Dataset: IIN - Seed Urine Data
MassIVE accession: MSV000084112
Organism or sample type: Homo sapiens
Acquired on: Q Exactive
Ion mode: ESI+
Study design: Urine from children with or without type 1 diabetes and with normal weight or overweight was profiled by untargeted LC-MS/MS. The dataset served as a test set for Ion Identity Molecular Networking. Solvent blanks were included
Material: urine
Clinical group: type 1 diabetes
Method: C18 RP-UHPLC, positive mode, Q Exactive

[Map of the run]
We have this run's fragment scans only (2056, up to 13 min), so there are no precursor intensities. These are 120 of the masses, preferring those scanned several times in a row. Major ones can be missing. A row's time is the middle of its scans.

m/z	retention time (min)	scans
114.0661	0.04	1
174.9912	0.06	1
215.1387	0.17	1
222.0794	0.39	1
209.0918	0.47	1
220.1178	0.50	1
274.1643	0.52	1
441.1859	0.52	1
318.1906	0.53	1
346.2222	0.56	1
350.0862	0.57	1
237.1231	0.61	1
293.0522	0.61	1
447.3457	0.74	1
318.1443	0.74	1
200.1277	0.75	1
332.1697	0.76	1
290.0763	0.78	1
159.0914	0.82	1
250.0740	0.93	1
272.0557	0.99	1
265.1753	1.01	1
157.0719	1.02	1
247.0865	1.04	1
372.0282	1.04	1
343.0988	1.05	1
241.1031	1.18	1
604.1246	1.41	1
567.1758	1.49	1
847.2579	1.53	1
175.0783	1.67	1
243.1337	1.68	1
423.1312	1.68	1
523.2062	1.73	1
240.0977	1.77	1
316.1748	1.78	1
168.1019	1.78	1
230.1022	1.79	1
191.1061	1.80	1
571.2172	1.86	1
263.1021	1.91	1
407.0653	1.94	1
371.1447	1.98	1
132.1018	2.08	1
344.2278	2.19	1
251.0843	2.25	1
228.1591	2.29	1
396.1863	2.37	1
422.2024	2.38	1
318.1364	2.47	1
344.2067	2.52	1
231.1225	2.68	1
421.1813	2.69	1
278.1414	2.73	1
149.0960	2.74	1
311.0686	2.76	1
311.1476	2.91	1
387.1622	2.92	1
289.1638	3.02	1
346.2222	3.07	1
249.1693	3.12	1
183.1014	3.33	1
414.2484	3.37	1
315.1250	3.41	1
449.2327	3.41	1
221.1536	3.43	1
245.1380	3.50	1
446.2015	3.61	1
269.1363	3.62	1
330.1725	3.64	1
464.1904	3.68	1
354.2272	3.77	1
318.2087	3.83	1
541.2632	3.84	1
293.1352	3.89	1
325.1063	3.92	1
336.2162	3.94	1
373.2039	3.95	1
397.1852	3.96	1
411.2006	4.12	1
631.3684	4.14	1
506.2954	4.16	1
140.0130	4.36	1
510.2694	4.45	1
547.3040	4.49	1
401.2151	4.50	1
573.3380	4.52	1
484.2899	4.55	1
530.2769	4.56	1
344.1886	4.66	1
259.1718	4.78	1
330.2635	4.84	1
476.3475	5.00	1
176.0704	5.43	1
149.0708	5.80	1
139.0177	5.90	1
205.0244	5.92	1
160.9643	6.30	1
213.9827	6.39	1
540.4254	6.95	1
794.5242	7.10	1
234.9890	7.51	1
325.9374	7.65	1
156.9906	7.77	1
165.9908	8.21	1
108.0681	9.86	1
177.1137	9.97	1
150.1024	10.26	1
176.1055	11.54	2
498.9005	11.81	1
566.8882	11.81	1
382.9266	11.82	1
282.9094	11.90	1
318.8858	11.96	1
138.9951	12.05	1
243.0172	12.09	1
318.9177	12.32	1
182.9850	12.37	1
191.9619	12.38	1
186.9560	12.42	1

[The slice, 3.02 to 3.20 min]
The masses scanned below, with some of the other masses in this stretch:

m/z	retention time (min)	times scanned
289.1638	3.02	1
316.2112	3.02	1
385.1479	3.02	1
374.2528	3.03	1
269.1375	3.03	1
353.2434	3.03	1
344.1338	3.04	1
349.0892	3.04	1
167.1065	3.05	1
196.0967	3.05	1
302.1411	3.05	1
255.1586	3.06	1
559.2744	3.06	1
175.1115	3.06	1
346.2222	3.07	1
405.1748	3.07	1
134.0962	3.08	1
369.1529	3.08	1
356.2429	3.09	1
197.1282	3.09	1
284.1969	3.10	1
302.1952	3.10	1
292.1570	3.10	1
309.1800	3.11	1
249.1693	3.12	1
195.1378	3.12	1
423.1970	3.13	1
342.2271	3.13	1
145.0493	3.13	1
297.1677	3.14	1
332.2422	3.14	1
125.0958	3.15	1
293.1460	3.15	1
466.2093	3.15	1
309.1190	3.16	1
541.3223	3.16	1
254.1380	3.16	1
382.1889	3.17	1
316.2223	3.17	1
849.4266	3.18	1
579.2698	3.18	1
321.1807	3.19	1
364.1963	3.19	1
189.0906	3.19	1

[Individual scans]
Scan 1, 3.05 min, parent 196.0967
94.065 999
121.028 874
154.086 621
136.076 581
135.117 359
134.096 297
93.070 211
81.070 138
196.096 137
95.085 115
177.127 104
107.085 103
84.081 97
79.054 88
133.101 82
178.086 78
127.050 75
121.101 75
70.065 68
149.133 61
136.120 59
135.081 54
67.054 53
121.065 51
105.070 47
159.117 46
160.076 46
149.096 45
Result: Ion C10H14NO3+, likely [M+H]+ of C10H13NO3; structure open. Estimated probability 0.87.
Annotated peaks:
- 196.096 C10H14NO3+ precursor
- 178.086 C10H12NO2+
- 160.076 C10H10NO+
- 154.086 C8H12NO2+
- 136.076 C8H10NO+
- 135.081 C9H11O+
- 134.096 C9H12N+
- 121.101 C9H13+
- 121.065 C8H9O+
- 121.028 C7H5O2+
- 107.085 C8H11+
- 105.070 C8H9+
- 95.085 C7H11+
- 94.065 C6H8N+
- 93.070 C7H9+
- 84.081 C5H10N+
- 81.070 C6H9+
- 79.054 C6H7+
- 70.065 C4H8N+
- 67.054 C5H7+

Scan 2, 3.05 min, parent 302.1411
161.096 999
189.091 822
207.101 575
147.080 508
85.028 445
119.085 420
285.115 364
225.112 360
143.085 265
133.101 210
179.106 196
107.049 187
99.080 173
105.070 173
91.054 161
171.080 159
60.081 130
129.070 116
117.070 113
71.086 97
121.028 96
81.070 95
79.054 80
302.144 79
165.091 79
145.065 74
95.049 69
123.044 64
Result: Ion formula C14H24NO4S+; adduct and structure open. Estimated probability 0.92.
Annotated peaks:
- 302.144 C14H24NO4S+ precursor
- 285.115 C14H21O4S+
- 225.112 C12H17O4+
- 207.101 C12H15O3+
- 189.091 C12H13O2+
- 179.106 C11H15O2+
- 171.080 C12H11O+
- 165.091 C10H13O2+
- 161.096 C11H13O+
- 147.080 C10H11O+
- 145.065 C10H9O+
- 143.085 C11H11+
- 133.101 C10H13+
- 129.070 C10H9+
- 123.044 C7H7O2+
- 121.028 C7H5O2+
- 119.085 C9H11+
- 117.070 C9H9+
- 107.049 C7H7O+
- 105.070 C8H9+
- 99.080 C6H11O+
- 95.049 C6H7O+
- 91.054 C7H7+
- 85.028 C4H5O2+
- 81.070 C6H9+
- 79.054 C6H7+
- 71.086 C5H11+

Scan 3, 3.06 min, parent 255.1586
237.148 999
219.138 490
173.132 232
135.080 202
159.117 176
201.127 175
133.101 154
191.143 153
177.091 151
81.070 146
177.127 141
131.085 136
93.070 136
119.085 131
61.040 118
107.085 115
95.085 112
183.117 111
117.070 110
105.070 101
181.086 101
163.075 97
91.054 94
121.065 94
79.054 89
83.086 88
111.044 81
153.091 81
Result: Ion C14H23O4+, likely [M+H]+ of C14H22O4; structure open. Estimated probability 0.90.
Annotated peaks:
- 237.148 C14H21O3+
- 219.138 C14H19O2+
- 201.127 C14H17O+
- 191.143 C13H19O+
- 183.117 C14H15+
- 181.086 C10H13O3+
- 177.127 C12H17O+
- 177.091 C11H13O2+
- 173.132 C13H17+
- 159.117 C12H15+
- 153.091 C9H13O2+
- 135.080 C9H11O+
- 133.101 C10H13+
- 131.085 C10H11+
- 121.065 C8H9O+
- 119.085 C9H11+
- 117.070 C9H9+
- 111.044 C6H7O2+
- 107.085 C8H11+
- 105.070 C8H9+
- 95.085 C7H11+
- 93.070 C7H9+
- 91.054 C7H7+
- 83.086 C6H11+
- 81.070 C6H9+
- 79.054 C6H7+

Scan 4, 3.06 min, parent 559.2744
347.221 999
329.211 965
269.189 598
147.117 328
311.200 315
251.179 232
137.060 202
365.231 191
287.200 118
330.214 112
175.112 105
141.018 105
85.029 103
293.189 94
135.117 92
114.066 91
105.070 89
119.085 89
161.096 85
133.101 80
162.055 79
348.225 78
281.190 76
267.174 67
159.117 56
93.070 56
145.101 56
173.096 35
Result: Ion C27H43O12+, likely [M+H]+ of C27H42O12; structure open. Estimated probability 0.94. Class: Steroids and steroid derivatives.
Annotated peaks:
- 365.231 C21H33O5+
- 347.221 C21H31O4+
- 329.211 C21H29O3+
- 293.189 C21H25O+
- 287.200 C19H27O2+
- 281.190 C20H25O+
- 269.189 C19H25O+
- 267.174 C19H23O+
- 251.179 C19H23+
- 175.112 C12H15O+
- 161.096 C11H13O+
- 159.117 C12H15+
- 147.117 C11H15+
- 145.101 C11H13+
- 141.018 C6H5O4+
- 137.060 C8H9O2+
- 135.117 C10H15+
- 133.101 C10H13+
- 119.085 C9H11+
- 105.070 C8H9+
- 93.070 C7H9+
- 85.029 C4H5O2+

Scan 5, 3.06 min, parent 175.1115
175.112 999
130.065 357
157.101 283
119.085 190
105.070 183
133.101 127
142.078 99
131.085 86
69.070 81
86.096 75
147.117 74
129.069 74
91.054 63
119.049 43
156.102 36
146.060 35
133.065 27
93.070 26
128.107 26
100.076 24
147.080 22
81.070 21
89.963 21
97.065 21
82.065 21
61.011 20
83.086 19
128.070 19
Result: Neutral losses: H2O to 157.101, CO to 147.117, C2H2O to 133.101, C2H6O to 129.069. Low-mass fragments fit 157.101 C12H13+, 147.117 C11H15+, 133.101 C10H13+, 131.085 C10H11+, 130.065 C9H8N+, 129.069 C10H9+, 119.085 C9H11+, 105.070 C8H9+, 97.065 C6H9O+, 93.070 C7H9+, 91.054 C7H7+, 83.086 C6H11+, 81.070 C6H9+, 69.070 C5H9+.

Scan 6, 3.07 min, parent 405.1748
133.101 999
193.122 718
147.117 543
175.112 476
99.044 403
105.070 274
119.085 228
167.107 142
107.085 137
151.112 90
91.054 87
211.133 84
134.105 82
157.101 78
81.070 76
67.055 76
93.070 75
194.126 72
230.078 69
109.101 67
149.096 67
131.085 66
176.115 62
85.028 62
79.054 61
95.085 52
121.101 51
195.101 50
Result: Ion C18H29O10+, likely [M+H]+ of C18H28O10; structure open. Estimated probability 0.88.
Annotated peaks:
- 211.133 C12H19O3+
- 195.101 C11H15O3+
- 193.122 C12H17O2+
- 175.112 C12H15O+
- 167.107 C10H15O2+
- 157.101 C12H13+
- 151.112 C10H15O+
- 149.096 C10H13O+
- 147.117 C11H15+
- 133.101 C10H13+
- 131.085 C10H11+
- 121.101 C9H13+
- 119.085 C9H11+
- 109.101 C8H13+
- 107.085 C8H11+
- 105.070 C8H9+
- 99.044 C5H7O2+
- 95.085 C7H11+
- 93.070 C7H9+
- 91.054 C7H7+
- 85.028 C4H5O2+
- 81.070 C6H9+
- 79.054 C6H7+
- 67.055 C5H7+

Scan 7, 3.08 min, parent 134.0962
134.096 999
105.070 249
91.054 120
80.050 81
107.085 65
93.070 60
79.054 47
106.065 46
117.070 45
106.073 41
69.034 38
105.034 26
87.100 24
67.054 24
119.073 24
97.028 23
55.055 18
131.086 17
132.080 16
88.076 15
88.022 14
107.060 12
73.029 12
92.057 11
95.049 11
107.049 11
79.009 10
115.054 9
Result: Ion formula C9H12N+; adduct and structure open. May be an in-source fragment. Estimated probability 0.99.
Annotated peaks:
- 134.096 C9H12N+ precursor
- 117.070 C9H9+
- 107.085 C8H11+
- 106.065 C7H8N+
- 105.070 C8H9+
- 93.070 C7H9+
- 91.054 C7H7+
- 80.050 C5H6N+
- 79.054 C6H7+
- 67.054 C5H7+
- 55.055 C4H7+

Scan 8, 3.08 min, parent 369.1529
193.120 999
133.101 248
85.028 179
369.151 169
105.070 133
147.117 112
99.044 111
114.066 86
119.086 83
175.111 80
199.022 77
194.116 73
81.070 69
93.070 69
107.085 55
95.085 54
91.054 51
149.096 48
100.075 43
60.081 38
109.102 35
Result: Elutes with scan 6, and together they fit one molecule, C18H28O10, as [M+H]+ there and [M+H-2H2O]+ here. Going by this scan only: Ion C16H26NaO8+, likely [M+Na]+ of C16H26O8; structure open. Estimated probability 0.89.
Annotated peaks:
- 369.151 C16H26NaO8+ precursor
- 199.022 C6H8NaO6+
- 193.120 C10H18NaO2+
- 175.111 C12H15O+
- 149.096 C10H13O+
- 147.117 C11H15+
- 133.101 C10H13+
- 119.086 C9H11+
- 107.085 C8H11+
- 105.070 C8H9+
- 99.044 C5H7O2+
- 95.085 C7H11+
- 93.070 C7H9+
- 91.054 C7H7+
- 85.028 C4H5O2+
- 81.070 C6H9+

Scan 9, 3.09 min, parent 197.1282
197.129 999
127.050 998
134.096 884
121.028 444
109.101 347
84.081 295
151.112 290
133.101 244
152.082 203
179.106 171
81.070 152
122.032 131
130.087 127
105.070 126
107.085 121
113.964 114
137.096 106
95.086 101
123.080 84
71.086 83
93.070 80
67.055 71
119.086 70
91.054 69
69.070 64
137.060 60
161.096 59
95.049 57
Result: Ion C10H17N2O2+, likely [M+H]+ of C10H16N2O2; structure open. Estimated probability 0.71.
Annotated peaks:
- 197.129 C10H17N2O2+ precursor
- 137.096 C9H13O+
- 137.060 C8H9O2+
- 134.096 C9H12N+
- 130.087 C6H12NO2+
- 127.050 C5H7N2O2+
- 123.080 C8H11O+
- 119.086 C9H11+
- 109.101 C8H13+
- 107.085 C8H11+
- 105.070 C8H9+
- 95.086 C7H11+
- 95.049 C6H7O+
- 93.070 C7H9+
- 91.054 C7H7+
- 84.081 C5H10N+
- 81.070 C6H9+
- 71.086 C5H11+
- 69.070 C5H9+
- 67.055 C5H7+
Structure candidates for C10H16N2O2 [M+H]+, most likely first:
- alpha-Amino-1H-pyrrole-1-hexanoic acid, NC(CCCCn1cccc1)C(=O)O (32%)
- Amyclenomycin, NC1C=CC(CCC(N)C(=O)O)C=C1 (6%)
- not listed (62%)

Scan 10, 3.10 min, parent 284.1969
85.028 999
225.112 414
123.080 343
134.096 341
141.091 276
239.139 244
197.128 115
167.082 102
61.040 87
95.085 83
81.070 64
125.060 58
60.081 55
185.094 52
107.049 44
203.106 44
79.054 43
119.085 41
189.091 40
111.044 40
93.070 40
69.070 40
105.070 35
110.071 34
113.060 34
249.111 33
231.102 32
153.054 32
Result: Neutral losses: C2H7N to 239.139. Low-mass fragments fit 167.082 C8H11N2O2+, 141.091 C8H13O2+, 134.096 C9H12N+, 125.060 C7H9O2+, 123.080 C8H11O+, 95.085 C7H11+, 85.028 C4H5O2+, 81.070 C6H9+, 60.081 C3H10N+.

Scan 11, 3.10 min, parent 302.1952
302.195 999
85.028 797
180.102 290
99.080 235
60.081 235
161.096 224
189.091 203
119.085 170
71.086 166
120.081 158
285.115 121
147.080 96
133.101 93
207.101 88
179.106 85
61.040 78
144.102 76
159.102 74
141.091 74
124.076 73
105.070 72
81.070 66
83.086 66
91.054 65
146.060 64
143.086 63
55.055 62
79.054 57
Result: Fragments are those of a acylcarnitine. Mass fits CAR 8:1;O, C15H27NO5, as [M+H]+.
Annotated peaks:
- 302.195 C15H28NO5+ precursor
- 207.101 C12H15O3+
- 189.091 C12H13O2+
- 161.096 C11H13O+
- 159.102 C8H15O3+
- 147.080 C10H11O+
- 146.060 C9H8NO+
- 144.102 C7H14NO2+
- 143.086 C11H11+
- 141.091 C8H13O2+
- 133.101 C10H13+
- 124.076 C7H10NO+
- 120.081 C8H10N+
- 119.085 C9H11+
- 105.070 C8H9+
- 99.080 C6H11O+
- 91.054 C7H7+
- 85.028 C4H5O2+
- 83.086 C6H11+
- 81.070 C6H9+
- 79.054 C6H7+
- 71.086 C5H11+
- 60.081 C3H10N+
- 55.055 C4H7+

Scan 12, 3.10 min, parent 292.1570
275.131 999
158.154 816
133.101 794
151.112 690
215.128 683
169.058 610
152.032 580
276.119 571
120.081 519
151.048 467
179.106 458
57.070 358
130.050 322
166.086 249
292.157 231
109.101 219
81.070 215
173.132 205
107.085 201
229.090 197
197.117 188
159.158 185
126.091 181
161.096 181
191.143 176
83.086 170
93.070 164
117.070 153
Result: Best ion formula, uncertain: C13H26NO4S+. Estimated probability 0.81.
Annotated peaks:
- 292.157 C13H26NO4S+ precursor
- 275.131 C13H23O4S+
- 215.128 C11H19O4+
- 197.117 C11H17O3+
- 191.143 C13H19O+
- 179.106 C11H15O2+
- 161.096 C11H13O+
- 158.154 C9H20NO+
- 151.112 C10H15O+
- 133.101 C10H13+
- 117.070 C9H9+
- 109.101 C8H13+
- 107.085 C8H11+
- 93.070 C7H9+
- 83.086 C6H11+
- 81.070 C6H9+
- 57.070 C4H9+

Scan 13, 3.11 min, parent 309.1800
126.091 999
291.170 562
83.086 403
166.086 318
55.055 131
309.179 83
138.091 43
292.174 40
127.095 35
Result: Best ion formula, uncertain: C16H25N2O4+. The call may need more than this one scan. Estimated probability 0.57.
Annotated peaks:
- 309.179 C16H25N2O4+ precursor
- 291.170 C16H23N2O3+
- 166.086 C9H12NO2+
- 138.091 C8H12NO+
- 126.091 C7H12NO+
- 83.086 C6H11+
- 55.055 C4H7+

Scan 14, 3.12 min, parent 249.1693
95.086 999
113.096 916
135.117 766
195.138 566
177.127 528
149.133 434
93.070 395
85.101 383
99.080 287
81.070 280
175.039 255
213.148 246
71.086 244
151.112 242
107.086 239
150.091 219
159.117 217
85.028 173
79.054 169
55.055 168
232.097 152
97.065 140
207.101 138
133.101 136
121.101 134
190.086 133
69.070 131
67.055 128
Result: Ion C12H25O5+, likely [M+H]+ of C12H24O5; structure open. Estimated probability 1.00.
Annotated peaks:
- 213.148 C12H21O3+
- 195.138 C12H19O2+
- 177.127 C12H17O+
- 159.117 C12H15+
- 151.112 C10H15O+
- 149.133 C11H17+
- 135.117 C10H15+
- 133.101 C10H13+
- 121.101 C9H13+
- 113.096 C7H13O+
- 107.086 C8H11+
- 99.080 C6H11O+
- 97.065 C6H9O+
- 95.086 C7H11+
- 93.070 C7H9+
- 85.101 C6H13+
- 85.028 C4H5O2+
- 81.070 C6H9+
- 79.054 C6H7+
- 71.086 C5H11+
- 69.070 C5H9+
- 67.055 C5H7+
- 55.055 C4H7+

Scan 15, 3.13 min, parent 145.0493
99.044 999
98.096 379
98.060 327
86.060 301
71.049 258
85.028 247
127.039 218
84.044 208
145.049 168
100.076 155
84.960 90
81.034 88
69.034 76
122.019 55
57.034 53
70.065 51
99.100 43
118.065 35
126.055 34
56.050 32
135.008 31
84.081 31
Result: Ion formula C6H9O4+; adduct and structure open. Estimated probability 1.00.
Annotated peaks:
- 145.049 C6H9O4+ precursor
- 127.039 C6H7O3+
- 99.044 C5H7O2+
- 85.028 C4H5O2+
- 81.034 C5H5O+
- 71.049 C4H7O+
- 69.034 C4H5O+
- 57.034 C3H5O+

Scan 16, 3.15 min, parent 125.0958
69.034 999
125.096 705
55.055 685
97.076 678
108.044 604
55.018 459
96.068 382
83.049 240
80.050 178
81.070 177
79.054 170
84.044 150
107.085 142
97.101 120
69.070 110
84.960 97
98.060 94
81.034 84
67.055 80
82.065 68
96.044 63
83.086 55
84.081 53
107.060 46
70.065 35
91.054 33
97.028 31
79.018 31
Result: Ion formula C8H13O+; adduct and structure open. Estimated probability 0.93.
Annotated peaks:
- 125.096 C8H13O+ precursor
- 107.085 C8H11+
- 97.101 C7H13+
- 83.086 C6H11+
- 83.049 C5H7O+
- 81.070 C6H9+
- 81.034 C5H5O+
- 79.054 C6H7+
- 69.070 C5H9+
- 69.034 C4H5O+
- 67.055 C5H7+
- 55.055 C4H7+
- 55.018 C3H3O+

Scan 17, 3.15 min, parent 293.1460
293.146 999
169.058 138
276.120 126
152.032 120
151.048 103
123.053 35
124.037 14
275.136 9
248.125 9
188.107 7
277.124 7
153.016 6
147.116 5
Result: Ion formula C13H22N2NaO4+; adduct and structure open. Estimated probability 1.00.
Annotated peaks:
- 293.146 C13H22N2NaO4+ precursor
- 276.120 C13H19NNaO4+
- 275.136 C13H20N2NaO3+
- 248.125 C12H19NNaO3+
- 188.107 C12H14NO+
- 169.058 C5H10N2NaO3+
- 153.016 C5H6NaO4+
- 152.032 C5H7NNaO3+
- 151.048 C5H8N2NaO2+
- 124.037 C4H7NNaO2+
- 123.053 C4H8N2NaO+

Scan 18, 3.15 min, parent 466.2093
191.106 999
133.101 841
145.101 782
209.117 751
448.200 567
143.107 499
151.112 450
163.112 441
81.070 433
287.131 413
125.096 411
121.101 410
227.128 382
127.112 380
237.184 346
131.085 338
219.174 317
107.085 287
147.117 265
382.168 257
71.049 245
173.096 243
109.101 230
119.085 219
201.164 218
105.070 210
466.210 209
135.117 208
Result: Neutral losses: H2O to 448.200. Formula candidates: C22H33N3O6P+, score 0.56. If right, neutral C22H32N3O6P, [M+H]+. Assuming C22H33N3O6P+: peaks explained: 448.200 C22H31N3O5P+, 237.184 C15H25O2+, 219.174 C15H23O+, 209.117 C12H17O3+, 201.164 C15H21+, 191.106 C12H15O2+, 173.096 C12H13O+, 163.112 C11H15O+, 151.112 C10H15O+, 147.117 C11H15+, 145.101 C11H13+, 143.107 C8H15O2+, 135.117 C10H15+, 133.101 C10H13+, 131.085 C10H11+, 127.112 C8H15O+, 125.096 C8H13O+, 121.101 C9H13+, 119.085 C9H11+, 109.101 C8H13+, 107.085 C8H11+, 105.070 C8H9+, 81.070 C6H9+, 71.049 C4H7O+.

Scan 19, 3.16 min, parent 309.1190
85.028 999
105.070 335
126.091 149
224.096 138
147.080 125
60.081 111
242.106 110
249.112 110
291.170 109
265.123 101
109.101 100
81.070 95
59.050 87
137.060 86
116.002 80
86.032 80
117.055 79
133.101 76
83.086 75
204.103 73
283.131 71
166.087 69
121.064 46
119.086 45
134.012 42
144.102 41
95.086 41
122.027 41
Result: Low-mass fragments fit 166.087 C9H12NO2+, 133.101 C10H13+, 126.091 C7H12NO+, 117.055 C5H9O3+, 109.101 C8H13+, 105.070 C8H9+, 85.028 C4H5O2+, 83.086 C6H11+, 81.070 C6H9+, 60.081 C3H10N+, 59.050 C3H7O+. Formula candidates: C13H17N4O5+, score 0.14.

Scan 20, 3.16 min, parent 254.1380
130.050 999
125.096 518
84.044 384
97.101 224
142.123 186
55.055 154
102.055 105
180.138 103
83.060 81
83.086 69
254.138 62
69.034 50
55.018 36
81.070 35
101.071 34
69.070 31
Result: Ion formula C13H20NO4+; adduct and structure open. Estimated probability 0.99. Class: Carboxylic acids and derivatives.
Annotated peaks:
- 254.138 C13H20NO4+ precursor
- 180.138 C11H18NO+
- 142.123 C8H16NO+
- 130.050 C5H8NO3+
- 125.096 C8H13O+
- 102.055 C4H8NO2+
- 97.101 C7H13+
- 84.044 C4H6NO+
- 83.086 C6H11+
- 69.034 C4H5O+
- 55.055 C4H7+

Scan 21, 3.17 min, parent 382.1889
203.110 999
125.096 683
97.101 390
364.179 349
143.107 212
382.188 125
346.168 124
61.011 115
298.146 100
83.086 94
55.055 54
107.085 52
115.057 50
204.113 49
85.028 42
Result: Best ion formula, uncertain: C16H32NO7S+. Estimated probability 0.51.
Annotated peaks:
- 382.188 C16H32NO7S+ precursor
- 364.179 C16H30NO6S+
- 346.168 C16H28NO5S+
- 298.146 C15H24NO3S+
- 203.110 C10H19O2S+
- 143.107 C8H15O2+
- 125.096 C8H13O+
- 115.057 C6H11S+
- 107.085 C8H11+
- 97.101 C7H13+
- 85.028 C4H5O2+
- 83.086 C6H11+
- 61.011 C2H5S+
- 55.055 C4H7+

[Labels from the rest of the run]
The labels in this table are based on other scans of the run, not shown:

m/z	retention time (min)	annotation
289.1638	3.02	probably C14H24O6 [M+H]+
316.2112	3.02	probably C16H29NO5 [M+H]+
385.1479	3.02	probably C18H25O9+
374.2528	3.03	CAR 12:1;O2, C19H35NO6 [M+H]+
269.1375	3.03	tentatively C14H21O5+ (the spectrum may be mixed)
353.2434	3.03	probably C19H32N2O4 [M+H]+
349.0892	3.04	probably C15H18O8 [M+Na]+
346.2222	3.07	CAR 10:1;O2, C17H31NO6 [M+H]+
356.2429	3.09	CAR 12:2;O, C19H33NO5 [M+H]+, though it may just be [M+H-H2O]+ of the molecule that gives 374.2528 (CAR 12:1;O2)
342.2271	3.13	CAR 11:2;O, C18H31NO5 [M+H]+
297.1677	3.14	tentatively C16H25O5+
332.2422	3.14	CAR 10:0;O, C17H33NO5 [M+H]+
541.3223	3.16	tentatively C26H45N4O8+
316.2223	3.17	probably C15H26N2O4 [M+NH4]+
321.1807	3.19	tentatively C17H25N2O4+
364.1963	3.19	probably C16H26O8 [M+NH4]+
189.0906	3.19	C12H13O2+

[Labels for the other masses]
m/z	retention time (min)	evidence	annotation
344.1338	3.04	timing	probably [M+NH4]+ of the molecule that gives 349.0892 (C15H18O8)
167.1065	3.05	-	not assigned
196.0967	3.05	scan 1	probably C10H13NO3 [M+H]+
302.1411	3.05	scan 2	C14H24NO4S+
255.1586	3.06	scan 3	probably C14H22O4 [M+H]+
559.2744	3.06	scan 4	probably C27H42O12 [M+H]+
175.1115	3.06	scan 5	not assigned
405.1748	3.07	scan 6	probably C18H28O10 [M+H]+
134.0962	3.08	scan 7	C9H12N+
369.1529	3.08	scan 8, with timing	probably C16H26O8 [M+Na]+, though it may just be [M+H-2H2O]+ of the molecule that gives 405.1748 (C18H28O10)
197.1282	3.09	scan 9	probably C10H16N2O2 [M+H]+
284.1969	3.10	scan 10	not assigned
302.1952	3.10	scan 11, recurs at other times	CAR 8:1;O, C15H27NO5 [M+H]+ (perhaps background, or a peak's tail)
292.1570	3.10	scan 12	tentatively C13H26NO4S+
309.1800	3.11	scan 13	tentatively C16H25N2O4+
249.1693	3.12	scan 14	probably C12H24O5 [M+H]+
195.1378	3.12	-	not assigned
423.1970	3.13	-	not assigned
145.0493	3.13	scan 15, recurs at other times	C6H9O4+ (perhaps background, or a peak's tail)
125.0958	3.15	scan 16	C8H13O+
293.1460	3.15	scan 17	C13H22N2NaO4+
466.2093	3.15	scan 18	not assigned
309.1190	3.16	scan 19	not assigned
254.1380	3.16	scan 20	C13H20NO4+
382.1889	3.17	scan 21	tentatively C16H32NO7S+
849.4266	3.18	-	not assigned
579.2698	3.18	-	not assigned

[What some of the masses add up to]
- At 3.04 min, 2 masses probably come from one molecule, C15H18O8: 349.0892 [M+Na]+ and 344.1338 [M+NH4]+.